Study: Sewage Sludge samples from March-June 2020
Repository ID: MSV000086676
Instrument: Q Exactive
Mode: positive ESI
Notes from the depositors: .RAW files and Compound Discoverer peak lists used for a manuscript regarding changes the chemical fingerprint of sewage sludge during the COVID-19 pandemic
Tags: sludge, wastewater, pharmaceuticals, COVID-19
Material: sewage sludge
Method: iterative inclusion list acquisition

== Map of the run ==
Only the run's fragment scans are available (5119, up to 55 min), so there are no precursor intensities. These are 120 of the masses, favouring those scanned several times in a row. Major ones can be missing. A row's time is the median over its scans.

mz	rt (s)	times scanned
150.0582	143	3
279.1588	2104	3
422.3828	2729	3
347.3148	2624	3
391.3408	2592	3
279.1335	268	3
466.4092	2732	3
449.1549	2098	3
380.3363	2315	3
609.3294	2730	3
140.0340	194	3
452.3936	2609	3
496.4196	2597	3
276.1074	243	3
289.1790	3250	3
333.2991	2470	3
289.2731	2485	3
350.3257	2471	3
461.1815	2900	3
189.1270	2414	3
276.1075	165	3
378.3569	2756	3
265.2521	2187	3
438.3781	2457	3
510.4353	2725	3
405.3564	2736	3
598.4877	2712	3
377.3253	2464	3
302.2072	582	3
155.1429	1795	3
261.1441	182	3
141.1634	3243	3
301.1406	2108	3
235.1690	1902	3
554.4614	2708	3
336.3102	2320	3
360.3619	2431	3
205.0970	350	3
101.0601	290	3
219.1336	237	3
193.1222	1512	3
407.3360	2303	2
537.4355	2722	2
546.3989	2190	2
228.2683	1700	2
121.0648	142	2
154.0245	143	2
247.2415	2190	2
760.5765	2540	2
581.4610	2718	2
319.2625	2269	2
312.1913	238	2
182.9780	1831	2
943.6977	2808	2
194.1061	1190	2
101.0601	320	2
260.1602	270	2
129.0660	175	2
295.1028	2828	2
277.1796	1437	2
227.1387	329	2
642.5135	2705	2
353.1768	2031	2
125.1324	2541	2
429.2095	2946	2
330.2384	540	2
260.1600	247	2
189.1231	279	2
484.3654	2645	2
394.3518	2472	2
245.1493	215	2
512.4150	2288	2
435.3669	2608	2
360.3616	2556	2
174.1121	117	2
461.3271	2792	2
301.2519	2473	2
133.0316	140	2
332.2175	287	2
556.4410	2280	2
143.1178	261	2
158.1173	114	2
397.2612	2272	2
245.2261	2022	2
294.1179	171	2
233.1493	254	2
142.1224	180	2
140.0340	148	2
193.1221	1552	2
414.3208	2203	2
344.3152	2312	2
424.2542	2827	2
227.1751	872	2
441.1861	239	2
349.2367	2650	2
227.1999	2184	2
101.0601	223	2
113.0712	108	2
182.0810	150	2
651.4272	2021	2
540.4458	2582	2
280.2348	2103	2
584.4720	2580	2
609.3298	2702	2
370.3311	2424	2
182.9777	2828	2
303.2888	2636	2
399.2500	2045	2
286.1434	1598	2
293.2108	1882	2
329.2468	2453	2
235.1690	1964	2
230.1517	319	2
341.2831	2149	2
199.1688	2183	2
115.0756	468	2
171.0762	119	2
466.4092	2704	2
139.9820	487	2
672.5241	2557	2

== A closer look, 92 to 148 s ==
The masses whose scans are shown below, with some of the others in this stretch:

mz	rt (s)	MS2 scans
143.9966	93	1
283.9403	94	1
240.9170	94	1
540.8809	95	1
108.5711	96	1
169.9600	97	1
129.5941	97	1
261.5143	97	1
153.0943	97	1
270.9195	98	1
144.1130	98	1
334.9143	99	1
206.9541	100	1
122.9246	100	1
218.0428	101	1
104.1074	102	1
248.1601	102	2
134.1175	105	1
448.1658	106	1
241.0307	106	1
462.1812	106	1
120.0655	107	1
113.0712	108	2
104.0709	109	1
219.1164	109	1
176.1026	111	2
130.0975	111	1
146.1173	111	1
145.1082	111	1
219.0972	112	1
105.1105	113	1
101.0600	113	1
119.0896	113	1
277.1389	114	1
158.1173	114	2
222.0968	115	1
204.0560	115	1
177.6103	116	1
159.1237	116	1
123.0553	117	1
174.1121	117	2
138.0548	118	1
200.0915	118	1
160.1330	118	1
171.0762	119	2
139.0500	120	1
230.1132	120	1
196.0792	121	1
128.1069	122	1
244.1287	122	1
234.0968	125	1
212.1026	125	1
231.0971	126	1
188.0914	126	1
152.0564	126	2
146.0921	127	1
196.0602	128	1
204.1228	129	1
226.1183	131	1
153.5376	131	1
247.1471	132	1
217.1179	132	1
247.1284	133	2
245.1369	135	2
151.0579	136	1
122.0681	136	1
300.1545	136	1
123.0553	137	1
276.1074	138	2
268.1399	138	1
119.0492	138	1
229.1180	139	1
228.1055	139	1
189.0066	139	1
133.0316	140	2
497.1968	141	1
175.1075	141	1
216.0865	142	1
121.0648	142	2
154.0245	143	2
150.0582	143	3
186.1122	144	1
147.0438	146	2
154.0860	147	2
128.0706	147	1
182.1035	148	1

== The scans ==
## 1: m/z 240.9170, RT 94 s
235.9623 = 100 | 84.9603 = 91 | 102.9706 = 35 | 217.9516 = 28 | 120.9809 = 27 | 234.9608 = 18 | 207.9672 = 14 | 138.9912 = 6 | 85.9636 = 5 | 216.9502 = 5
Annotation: Reads as inorganic or metal-containing ion.

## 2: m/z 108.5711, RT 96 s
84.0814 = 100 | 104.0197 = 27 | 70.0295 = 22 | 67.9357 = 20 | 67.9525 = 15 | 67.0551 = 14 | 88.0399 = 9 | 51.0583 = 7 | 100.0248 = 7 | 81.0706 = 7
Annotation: Unassigned.

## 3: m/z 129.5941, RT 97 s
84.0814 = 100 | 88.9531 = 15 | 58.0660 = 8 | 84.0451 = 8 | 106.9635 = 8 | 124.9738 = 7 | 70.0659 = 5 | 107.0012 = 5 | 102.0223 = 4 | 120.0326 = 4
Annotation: No annotation.

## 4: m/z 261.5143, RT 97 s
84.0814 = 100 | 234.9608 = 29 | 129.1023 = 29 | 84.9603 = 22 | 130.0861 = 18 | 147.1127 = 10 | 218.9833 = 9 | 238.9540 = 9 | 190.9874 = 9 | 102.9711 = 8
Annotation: No confident match or formula.

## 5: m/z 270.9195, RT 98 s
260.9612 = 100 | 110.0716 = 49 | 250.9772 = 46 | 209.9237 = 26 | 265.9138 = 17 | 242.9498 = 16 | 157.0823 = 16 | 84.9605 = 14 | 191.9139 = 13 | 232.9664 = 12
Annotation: Reads as inorganic or metal-containing ion.

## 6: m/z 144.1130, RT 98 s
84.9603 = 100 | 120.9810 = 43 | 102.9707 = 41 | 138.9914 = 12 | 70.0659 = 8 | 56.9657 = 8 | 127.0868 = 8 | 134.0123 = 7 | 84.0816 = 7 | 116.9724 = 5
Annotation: Ion formula probably C6H14N3O+. Another ion of the same compound would help confirm this. Some main peaks are unassigned, so the spectrum may be mixed.

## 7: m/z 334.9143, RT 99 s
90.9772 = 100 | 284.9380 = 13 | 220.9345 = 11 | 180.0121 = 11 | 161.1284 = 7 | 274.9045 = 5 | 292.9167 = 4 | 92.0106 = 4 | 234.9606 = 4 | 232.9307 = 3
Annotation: Reads as inorganic or metal-containing ion.

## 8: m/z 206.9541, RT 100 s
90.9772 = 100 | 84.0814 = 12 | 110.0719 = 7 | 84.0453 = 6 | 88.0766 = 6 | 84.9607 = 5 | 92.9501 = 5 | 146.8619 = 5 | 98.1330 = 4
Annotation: No confident match or formula.

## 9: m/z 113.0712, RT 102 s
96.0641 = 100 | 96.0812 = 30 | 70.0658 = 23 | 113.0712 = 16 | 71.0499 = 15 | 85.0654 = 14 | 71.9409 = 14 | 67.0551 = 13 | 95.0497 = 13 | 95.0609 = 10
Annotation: Ion formula probably C5H9N2O+. This scan alone may not settle the call.

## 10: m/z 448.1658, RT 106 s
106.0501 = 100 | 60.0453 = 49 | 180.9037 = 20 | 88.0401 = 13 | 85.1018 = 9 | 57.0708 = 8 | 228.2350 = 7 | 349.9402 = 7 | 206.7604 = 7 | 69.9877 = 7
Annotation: Fragments with one fitting formula: 106.0501 C3H8NO3+, 85.1018 C6H13+.

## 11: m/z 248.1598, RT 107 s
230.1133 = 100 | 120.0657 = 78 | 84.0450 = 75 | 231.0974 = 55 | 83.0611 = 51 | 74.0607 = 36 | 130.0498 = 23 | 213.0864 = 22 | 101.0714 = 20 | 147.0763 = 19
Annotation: C10H22N3O4+; most likely C10H21N3O4 as [M+H]+. No structure assigned. Likely class: Carboxylic acids and derivatives. This scan alone may not settle the call.
Peaks: m/z 147.0763 C5H11N2O3+ loss of C5H11NO; m/z 130.0498 C5H8NO3+ loss of C5H14N2O; m/z 120.0657 C4H10NO3+ loss of C6H12N2O; m/z 101.0714 C4H9N2O+ loss of C6H13NO3; m/z 84.0450 C4H6NO+ loss of C6H16N2O3; m/z 83.0611 C4H7N2+ loss of C6H15NO4; m/z 74.0607 C3H8NO+ loss of C7H14N2O3
Ranked candidates for C10H21N3O4 [M+H]+: Lysyl threonine, CC(O)C(NC(=O)C(N)CCCCN)C(=O)O, p=0.42; Thr-Lys, CC(O)C(N)C(=O)NC(CCCCN)C(=O)O, p=0.05; none of these, p=0.53

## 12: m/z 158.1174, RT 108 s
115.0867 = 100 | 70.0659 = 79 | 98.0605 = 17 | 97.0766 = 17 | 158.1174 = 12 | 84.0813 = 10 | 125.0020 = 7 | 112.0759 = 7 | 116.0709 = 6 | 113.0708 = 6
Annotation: C8H16NO2+; most likely C8H15NO2 as [M+H]+. No structure assigned.

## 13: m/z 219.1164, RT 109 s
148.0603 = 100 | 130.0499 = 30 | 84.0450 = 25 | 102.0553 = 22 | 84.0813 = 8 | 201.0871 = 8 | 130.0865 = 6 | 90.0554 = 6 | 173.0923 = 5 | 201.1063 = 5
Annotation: Fragments with one fitting formula: 130.0865 C6H12NO2+, 102.0553 C4H8NO2+, 90.0554 C3H8NO2+, 84.0813 C5H10N+, 84.0450 C4H6NO+.

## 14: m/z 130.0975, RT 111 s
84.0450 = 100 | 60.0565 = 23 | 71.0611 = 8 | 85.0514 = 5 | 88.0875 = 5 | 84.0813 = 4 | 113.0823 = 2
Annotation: C5H12N3O+; most likely C5H11N3O as [M+H]+. No structure assigned.
Peaks: m/z 88.0875 C3H10N3+ loss of C2H2O; m/z 84.0450 C4H6NO+ loss of CH6N2; m/z 71.0611 C3H7N2+ loss of C2H5NO
Ranked candidates for C5H11N3O [M+H]+: 4-guanidinobutanal, N=C(N)NCCCC=O, p=0.06; N-(diaminomethylidene)butanamide, CCCC(=O)N=C(N)N, p=0.06; none of these, p=0.88

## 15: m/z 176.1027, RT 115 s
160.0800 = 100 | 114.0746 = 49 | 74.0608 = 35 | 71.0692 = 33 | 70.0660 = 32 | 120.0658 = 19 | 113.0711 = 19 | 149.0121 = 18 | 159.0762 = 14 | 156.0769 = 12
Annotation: C6H14N3O3+; most likely C6H13N3O3 as [M+H]+. No structure assigned. Some main peaks are unassigned, so the spectrum may be mixed.

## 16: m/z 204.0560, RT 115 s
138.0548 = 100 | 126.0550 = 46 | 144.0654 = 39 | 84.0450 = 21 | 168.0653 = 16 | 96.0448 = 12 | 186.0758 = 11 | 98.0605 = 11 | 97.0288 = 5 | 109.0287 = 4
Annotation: Fragments with one fitting formula: 126.0550 C6H8NO2+, 84.0450 C4H6NO+.

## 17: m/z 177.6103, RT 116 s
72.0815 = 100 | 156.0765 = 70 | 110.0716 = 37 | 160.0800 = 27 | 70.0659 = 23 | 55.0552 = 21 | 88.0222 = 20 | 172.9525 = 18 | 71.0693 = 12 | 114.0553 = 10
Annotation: No annotation.

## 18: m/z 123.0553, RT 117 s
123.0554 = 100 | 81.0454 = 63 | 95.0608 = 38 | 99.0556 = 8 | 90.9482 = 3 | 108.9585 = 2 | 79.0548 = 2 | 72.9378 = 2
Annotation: [M+H-H2O]+ of C6H8N2O2, probably imidazole propionate, O=C(O)CCc1c[nH]cn1. Likely class: Azoles.
Peaks: m/z 123.0554 C6H7N2O+ precursor; m/z 95.0608 C5H7N2+ loss of CO; m/z 81.0454 C4H5N2+ loss of C2H2O
Ranked candidates for C6H8N2O2 [M+H-H2O]+: imidazole propionate, O=C(O)CCc1c[nH]cn1, p=0.81; none of these, p=0.19

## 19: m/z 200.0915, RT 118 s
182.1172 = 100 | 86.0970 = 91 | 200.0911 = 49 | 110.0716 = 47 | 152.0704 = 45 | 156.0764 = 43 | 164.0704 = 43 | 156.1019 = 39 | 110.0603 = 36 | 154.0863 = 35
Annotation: Ion formula C9H14NO4+; adduct and structure open.
Peaks: m/z 200.0911 C9H14NO4+ precursor; m/z 164.0704 C9H10NO2+ loss of 2 H2O; m/z 156.1019 C8H14NO2+ loss of CO2; m/z 154.0863 C8H12NO2+ loss of CH2O2; m/z 152.0704 C8H10NO2+ loss of CH4O2; m/z 110.0603 C6H8NO+ loss of C3H6O3; m/z 86.0970 C5H12N+ loss of C4H2O4
Ranked candidates for C9H13NO4 [M+H]+: 3-hydroxy-2-(pent-4-ynoylamino)butanoic acid, C#CCCC(=O)NC(C(=O)O)C(C)O, p=0.08; C#CCCCC(=O)NC(CO)C(=O)O (in silico), p=0.07; 1-(2-oxopropanoyl)piperidine-2-carboxylic acid, CC(=O)C(=O)N1CCCCC1C(=O)O, p=0.04; none of these, p=0.81

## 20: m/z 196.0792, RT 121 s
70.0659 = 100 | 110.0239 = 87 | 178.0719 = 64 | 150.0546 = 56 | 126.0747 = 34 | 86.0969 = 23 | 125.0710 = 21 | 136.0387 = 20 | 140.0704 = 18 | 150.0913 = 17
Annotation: Fragments with one fitting formula: 150.0913 C9H12NO+.

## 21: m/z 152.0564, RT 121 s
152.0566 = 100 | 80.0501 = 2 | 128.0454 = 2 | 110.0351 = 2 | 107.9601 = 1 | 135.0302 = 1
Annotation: Ion formula C5H6N5O+; adduct and structure open.

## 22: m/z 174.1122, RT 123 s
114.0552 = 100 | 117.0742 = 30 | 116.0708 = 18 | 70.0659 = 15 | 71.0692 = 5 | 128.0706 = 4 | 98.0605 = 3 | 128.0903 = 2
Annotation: [M+H]+ of C8H15NO3; best candidate, uncertain: CC(=O)CC(C)NC(C)C(=O)O.
Peaks: m/z 128.0706 C6H10NO2+ loss of C2H6O; m/z 116.0708 C5H10NO2+ loss of C3H6O; m/z 114.0552 C5H8NO2+ loss of C3H8O; m/z 70.0659 C4H8N+ loss of C4H8O3
Ranked candidates for C8H15NO3 [M+H]+: CC(=O)CC(C)NC(C)C(=O)O, p=0.69; none of these, p=0.31

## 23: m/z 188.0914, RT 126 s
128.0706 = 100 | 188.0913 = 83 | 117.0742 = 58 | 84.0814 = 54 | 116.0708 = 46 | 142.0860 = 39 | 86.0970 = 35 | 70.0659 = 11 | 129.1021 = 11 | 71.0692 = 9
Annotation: Ion formula C8H14NO4+; adduct and structure open.
Peaks: m/z 188.0913 C8H14NO4+ precursor; m/z 142.0860 C7H12NO2+ loss of CH2O2; m/z 128.0706 C6H10NO2+ loss of C2H4O2; m/z 116.0708 C5H10NO2+ loss of C3H4O2; m/z 86.0970 C5H12N+ loss of C3H2O4; m/z 84.0814 C5H10N+ loss of C3H4O4; m/z 70.0659 C4H8N+ loss of C4H6O4

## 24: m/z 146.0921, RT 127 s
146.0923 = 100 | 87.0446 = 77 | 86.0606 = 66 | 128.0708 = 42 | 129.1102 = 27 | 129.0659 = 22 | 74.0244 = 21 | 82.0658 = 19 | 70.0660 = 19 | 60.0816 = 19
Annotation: C5H12N3O2+; most likely C5H11N3O2 as [M+H]+. No structure assigned.
Peaks: m/z 146.0923 C5H12N3O2+ precursor; m/z 129.0659 C5H9N2O2+ loss of NH3; m/z 87.0446 C4H7O2+ loss of CH5N3; m/z 86.0606 C4H8NO+ loss of CH4N2O; m/z 74.0244 C2H4NO2+ loss of C3H8N2; m/z 70.0660 C4H8N+ loss of CH4N2O2; m/z 60.0816 C3H10N+ loss of C2H2N2O2
Ranked candidates for C5H11N3O2 [M+H]+: 4-guanidinobutanoic acid, NC(N)=NCCCC(=O)O, p=0.48; none of these, p=0.52

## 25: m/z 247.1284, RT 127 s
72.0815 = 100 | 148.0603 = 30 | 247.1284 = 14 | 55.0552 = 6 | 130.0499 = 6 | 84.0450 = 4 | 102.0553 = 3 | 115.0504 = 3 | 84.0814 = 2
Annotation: Likely Val-Glu, CC(C)C(N)C(=O)NC(CCC(=O)O)C(=O)O or a close isomer (C10H18N2O5, [M+H]+).
Peaks: m/z 247.1284 C10H19N2O5+ precursor; m/z 148.0603 C5H10NO4+ loss of C5H9NO; m/z 130.0499 C5H8NO3+ loss of C5H11NO2; m/z 72.0815 C4H10N+ loss of C6H9NO5; m/z 55.0552 C4H7+ loss of C6H12N2O5

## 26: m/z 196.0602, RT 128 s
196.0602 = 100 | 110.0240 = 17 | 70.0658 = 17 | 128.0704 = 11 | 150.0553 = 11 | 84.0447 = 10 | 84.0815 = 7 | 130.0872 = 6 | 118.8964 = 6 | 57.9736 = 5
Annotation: Ion formula C9H10NO4+; adduct and structure open. Possibly formed in the source.
Peaks: m/z 196.0602 C9H10NO4+ precursor; m/z 150.0553 C8H8NO2+ loss of CH2O2; m/z 110.0240 C5H4NO2+ loss of C4H6O2; m/z 84.0447 C4H6NO+ loss of C5H4O3

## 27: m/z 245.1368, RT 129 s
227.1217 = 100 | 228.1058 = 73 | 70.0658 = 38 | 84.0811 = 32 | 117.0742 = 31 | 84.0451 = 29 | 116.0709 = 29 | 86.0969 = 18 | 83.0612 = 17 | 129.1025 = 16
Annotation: Fragments with one fitting formula: 129.1025 C6H13N2O+, 86.0969 C5H12N+, 84.0811 C5H10N+.

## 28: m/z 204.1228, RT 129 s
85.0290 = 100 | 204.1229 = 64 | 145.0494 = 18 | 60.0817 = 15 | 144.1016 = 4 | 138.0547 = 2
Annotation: Ion formula C9H18NO4+; adduct and structure open. Likely class: Carboxylic acids and derivatives.
Peaks: m/z 204.1229 C9H18NO4+ precursor; m/z 145.0494 C6H9O4+ loss of C3H9N; m/z 85.0290 C4H5O2+ loss of C5H13NO2; m/z 60.0817 C3H10N+ loss of C6H8O4

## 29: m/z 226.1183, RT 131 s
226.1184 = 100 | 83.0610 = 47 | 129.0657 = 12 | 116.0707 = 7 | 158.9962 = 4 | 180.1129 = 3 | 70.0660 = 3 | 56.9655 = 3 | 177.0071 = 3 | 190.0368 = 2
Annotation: C10H16N3O3+; most likely C10H15N3O3 as [M+H]+. No structure assigned. Likely class: Carboxylic acids and derivatives.
Peaks: m/z 226.1184 C10H16N3O3+ precursor; m/z 180.1129 C9H14N3O+ loss of CH2O2; m/z 129.0657 C5H9N2O2+ loss of C5H7NO; m/z 116.0707 C5H10NO2+ loss of C5H6N2O; m/z 83.0610 C4H7N2+ loss of C6H9NO3; m/z 70.0660 C4H8N+ loss of C6H8N2O3
Ranked candidates for C10H15N3O3 [M+H]+: NC1=NC(C(=O)N2CCCC2C(=O)O)CC1 (in silico), p=0.17; none of these, p=0.83

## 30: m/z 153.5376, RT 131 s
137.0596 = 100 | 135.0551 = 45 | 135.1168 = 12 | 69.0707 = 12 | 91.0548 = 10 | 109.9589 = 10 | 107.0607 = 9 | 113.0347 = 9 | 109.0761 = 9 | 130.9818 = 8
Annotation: Unassigned.

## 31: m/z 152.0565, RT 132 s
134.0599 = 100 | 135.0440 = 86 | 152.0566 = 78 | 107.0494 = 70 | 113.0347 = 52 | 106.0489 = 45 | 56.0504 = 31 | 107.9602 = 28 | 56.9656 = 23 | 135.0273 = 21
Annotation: Ion formula C5H6N5O+; adduct and structure open. This scan alone may not settle the call.

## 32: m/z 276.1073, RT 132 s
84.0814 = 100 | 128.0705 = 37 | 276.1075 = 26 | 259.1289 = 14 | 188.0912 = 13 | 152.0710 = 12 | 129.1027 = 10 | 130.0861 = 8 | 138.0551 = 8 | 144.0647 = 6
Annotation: Ion formula probably C11H18NO7+.
Peaks: m/z 276.1075 C11H18NO7+ precursor; m/z 152.0710 C8H10NO2+ loss of C3H8O5; m/z 138.0551 C7H8NO2+ loss of C4H10O5; m/z 130.0861 C6H12NO2+ loss of C5H6O5; m/z 128.0705 C6H10NO2+ loss of C5H8O5; m/z 84.0814 C5H10N+ loss of C6H8O7
Ranked candidates for C11H17NO7 [M+H]+: 6-acetyloxy-2-(acetyloxymethyl)-5-amino-4-oxohexanoic acid, CC(=O)OCC(N)C(=O)CC(COC(C)=O)C(=O)O, p=0.07; 2-(2-acetamido-4-acetyloxybutyl)propanedioic acid, CC(=O)NC(CCOC(C)=O)CC(C(=O)O)C(=O)O, p=0.07; O=C(CN1CCCC1C(=O)O)C(O)C(=O)C(O)CO (in silico), p=0.03; none of these, p=0.83

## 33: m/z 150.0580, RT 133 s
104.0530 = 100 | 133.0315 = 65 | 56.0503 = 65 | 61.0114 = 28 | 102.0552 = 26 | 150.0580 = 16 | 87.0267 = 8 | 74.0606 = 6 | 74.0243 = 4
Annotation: C5H11NO2S, seen as [M+H]+. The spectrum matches Methionine, CSCCC(N)C(=O)O (MSI level 2).
Peaks: m/z 150.0580 C5H12NO2S+ precursor; m/z 133.0315 C5H9O2S+ loss of NH3; m/z 104.0530 C4H10NS+ loss of CH2O2; m/z 102.0552 C4H8NO2+ loss of CH4S; m/z 87.0267 C4H7S+ loss of CH5NO2; m/z 74.0606 C3H8NO+ loss of C2H4OS; m/z 74.0243 C2H4NO2+ loss of C3H8S; m/z 61.0114 C2H5S+ loss of C3H7NO2; m/z 56.0503 C3H6N+ loss of C2H6O2S

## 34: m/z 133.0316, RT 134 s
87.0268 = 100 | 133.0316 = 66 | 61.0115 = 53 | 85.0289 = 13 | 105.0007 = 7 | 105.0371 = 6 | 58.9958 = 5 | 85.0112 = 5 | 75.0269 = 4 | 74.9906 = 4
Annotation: Appears at about the same time as scan 33, and together they fit one molecule, C5H11NO2S, as [M+H]+ there and [M+H-NH3]+ here. That would make the ion C5H9O2S+.
Peaks: m/z 133.0316 C5H9O2S+ precursor; m/z 105.0371 C4H9OS+ loss of CO; m/z 105.0007 C3H5O2S+ loss of C2H4; m/z 87.0268 C4H7S+ loss of CH2O2; m/z 85.0289 C4H5O2+ loss of CH4S; m/z 85.0112 C4H5S+ loss of CH4O2; m/z 75.0269 C3H7S+ loss of C2H2O2; m/z 61.0115 C2H5S+ loss of C3H4O2; m/z 58.9958 C2H3S+ loss of C3H6O2
Ranked candidates for C5H8O2S [M+H]+: 3-methylsulfanyloxolan-2-one, CSC1CCOC1=O, p=0.42; none of these, p=0.58

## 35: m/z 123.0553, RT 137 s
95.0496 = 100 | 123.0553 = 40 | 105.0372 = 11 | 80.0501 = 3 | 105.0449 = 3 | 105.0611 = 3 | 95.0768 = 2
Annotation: Ion formula C6H7N2O+; adduct and structure open.

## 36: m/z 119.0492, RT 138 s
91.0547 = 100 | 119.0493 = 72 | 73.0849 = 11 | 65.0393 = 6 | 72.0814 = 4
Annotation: Ion formula C8H7O+; adduct and structure open.
Peaks: m/z 119.0493 C8H7O+ precursor; m/z 91.0547 C7H7+ loss of CO; m/z 65.0393 C5H5+ loss of C3H2O

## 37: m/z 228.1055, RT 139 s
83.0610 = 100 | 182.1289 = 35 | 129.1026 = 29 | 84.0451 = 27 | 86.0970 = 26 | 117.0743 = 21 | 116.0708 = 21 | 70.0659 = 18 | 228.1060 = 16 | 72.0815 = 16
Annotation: Tentatively PyroGlu-Pro, O=C1CCC(C(=O)N2CCCC2C(=O)O)N1 or a related isomer (C10H14N2O4, [M+H]+). Likely class: Carboxylic acids and derivatives. The selected precursor is its M+1 isotope peak.

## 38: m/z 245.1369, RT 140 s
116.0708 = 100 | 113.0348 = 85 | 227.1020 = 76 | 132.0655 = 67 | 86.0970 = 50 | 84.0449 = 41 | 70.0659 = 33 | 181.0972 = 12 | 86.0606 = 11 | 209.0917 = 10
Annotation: Fragments with one fitting formula: 86.0970 C5H12N+, 86.0606 C4H8NO+, 84.0449 C4H6NO+.

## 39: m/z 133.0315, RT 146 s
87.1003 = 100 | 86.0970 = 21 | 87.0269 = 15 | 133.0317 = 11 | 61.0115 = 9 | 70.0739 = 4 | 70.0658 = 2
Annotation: This mass peaks at the same time as that of scan 33, and the two masses fit one molecule, C5H11NO2S, as [M+H]+ there and [M+H-NH3]+ here. Without that clue: Precursor loses CH2O2 to 87.0269.

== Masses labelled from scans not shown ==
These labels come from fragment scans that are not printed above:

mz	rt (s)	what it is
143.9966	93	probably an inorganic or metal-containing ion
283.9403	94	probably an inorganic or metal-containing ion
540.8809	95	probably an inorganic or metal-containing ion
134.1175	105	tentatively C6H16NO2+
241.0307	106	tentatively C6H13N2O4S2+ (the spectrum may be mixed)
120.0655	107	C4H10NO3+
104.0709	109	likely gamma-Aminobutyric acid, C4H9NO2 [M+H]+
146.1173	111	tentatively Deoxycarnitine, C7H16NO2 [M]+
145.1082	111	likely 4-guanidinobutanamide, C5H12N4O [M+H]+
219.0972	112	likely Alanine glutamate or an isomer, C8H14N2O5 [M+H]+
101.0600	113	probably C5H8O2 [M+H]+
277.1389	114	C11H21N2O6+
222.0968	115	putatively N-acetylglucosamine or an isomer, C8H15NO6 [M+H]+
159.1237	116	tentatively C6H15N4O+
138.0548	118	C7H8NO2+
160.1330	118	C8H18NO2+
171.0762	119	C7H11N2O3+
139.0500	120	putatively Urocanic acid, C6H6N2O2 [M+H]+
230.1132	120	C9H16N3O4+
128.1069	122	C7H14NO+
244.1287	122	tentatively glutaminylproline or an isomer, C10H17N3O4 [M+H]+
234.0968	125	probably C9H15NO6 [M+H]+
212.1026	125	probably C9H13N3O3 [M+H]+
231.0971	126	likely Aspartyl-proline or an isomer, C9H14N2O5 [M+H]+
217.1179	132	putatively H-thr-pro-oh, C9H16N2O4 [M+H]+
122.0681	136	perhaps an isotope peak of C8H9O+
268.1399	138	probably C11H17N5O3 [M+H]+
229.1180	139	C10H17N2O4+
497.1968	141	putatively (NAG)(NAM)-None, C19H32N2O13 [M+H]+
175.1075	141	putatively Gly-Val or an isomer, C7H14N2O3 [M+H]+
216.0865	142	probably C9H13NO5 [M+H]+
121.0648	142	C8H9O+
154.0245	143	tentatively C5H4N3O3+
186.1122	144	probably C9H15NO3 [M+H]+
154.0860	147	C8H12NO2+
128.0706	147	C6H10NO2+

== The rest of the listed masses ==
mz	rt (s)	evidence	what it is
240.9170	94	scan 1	probably an inorganic or metal-containing ion
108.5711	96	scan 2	unassigned
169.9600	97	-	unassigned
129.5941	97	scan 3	unassigned
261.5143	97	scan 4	unassigned
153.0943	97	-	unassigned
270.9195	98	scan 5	probably an inorganic or metal-containing ion
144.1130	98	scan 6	tentatively C6H14N3O+ (the spectrum may be mixed)
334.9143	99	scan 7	probably an inorganic or metal-containing ion
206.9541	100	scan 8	unassigned
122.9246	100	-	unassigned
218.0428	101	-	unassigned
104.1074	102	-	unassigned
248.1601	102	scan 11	probably C10H21N3O4 [M+H]+
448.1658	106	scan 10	unassigned
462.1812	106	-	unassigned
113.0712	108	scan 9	tentatively C5H9N2O+
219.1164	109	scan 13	unassigned
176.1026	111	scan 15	probably C6H13N3O3 [M+H]+ (the spectrum may be mixed)
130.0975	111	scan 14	probably C5H11N3O [M+H]+
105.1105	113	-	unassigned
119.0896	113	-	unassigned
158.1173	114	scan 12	probably C8H15NO2 [M+H]+
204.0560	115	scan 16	unassigned
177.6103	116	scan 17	unassigned
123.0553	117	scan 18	likely imidazole propionate, C6H8N2O2 [M+H-H2O]+
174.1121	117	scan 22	tentatively CC(=O)CC(C)NC(C)C(=O)O, C8H15NO3 [M+H]+
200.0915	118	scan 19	C9H14NO4+
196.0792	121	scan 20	unassigned
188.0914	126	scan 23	C8H14NO4+
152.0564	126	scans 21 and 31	probably C5H6N5O+
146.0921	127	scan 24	probably C5H11N3O2 [M+H]+
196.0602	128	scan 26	C9H10NO4+
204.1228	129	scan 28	C9H18NO4+
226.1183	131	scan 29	probably C10H15N3O3 [M+H]+
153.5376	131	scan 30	unassigned
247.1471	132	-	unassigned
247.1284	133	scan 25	likely Val-Glu or an isomer, C10H18N2O5 [M+H]+
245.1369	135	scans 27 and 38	unassigned
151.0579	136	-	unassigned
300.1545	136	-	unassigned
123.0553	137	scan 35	probably C6H7N2O+
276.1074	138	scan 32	tentatively C11H18NO7+
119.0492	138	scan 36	C8H7O+
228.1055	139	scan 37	perhaps an isotope peak of C10H15N2O4+
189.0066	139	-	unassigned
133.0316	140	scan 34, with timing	probably [M+H-NH3]+ of the molecule that gives 150.0582 (putatively Methionine)
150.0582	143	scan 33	putatively Methionine, C5H11NO2S [M+H]+
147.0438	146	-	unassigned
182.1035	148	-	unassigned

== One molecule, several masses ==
- At 143 s, 2 masses probably come from one molecule, putatively Methionine (C5H11NO2S): 150.0582 [M+H]+ and 133.0316 [M+H-NH3]+.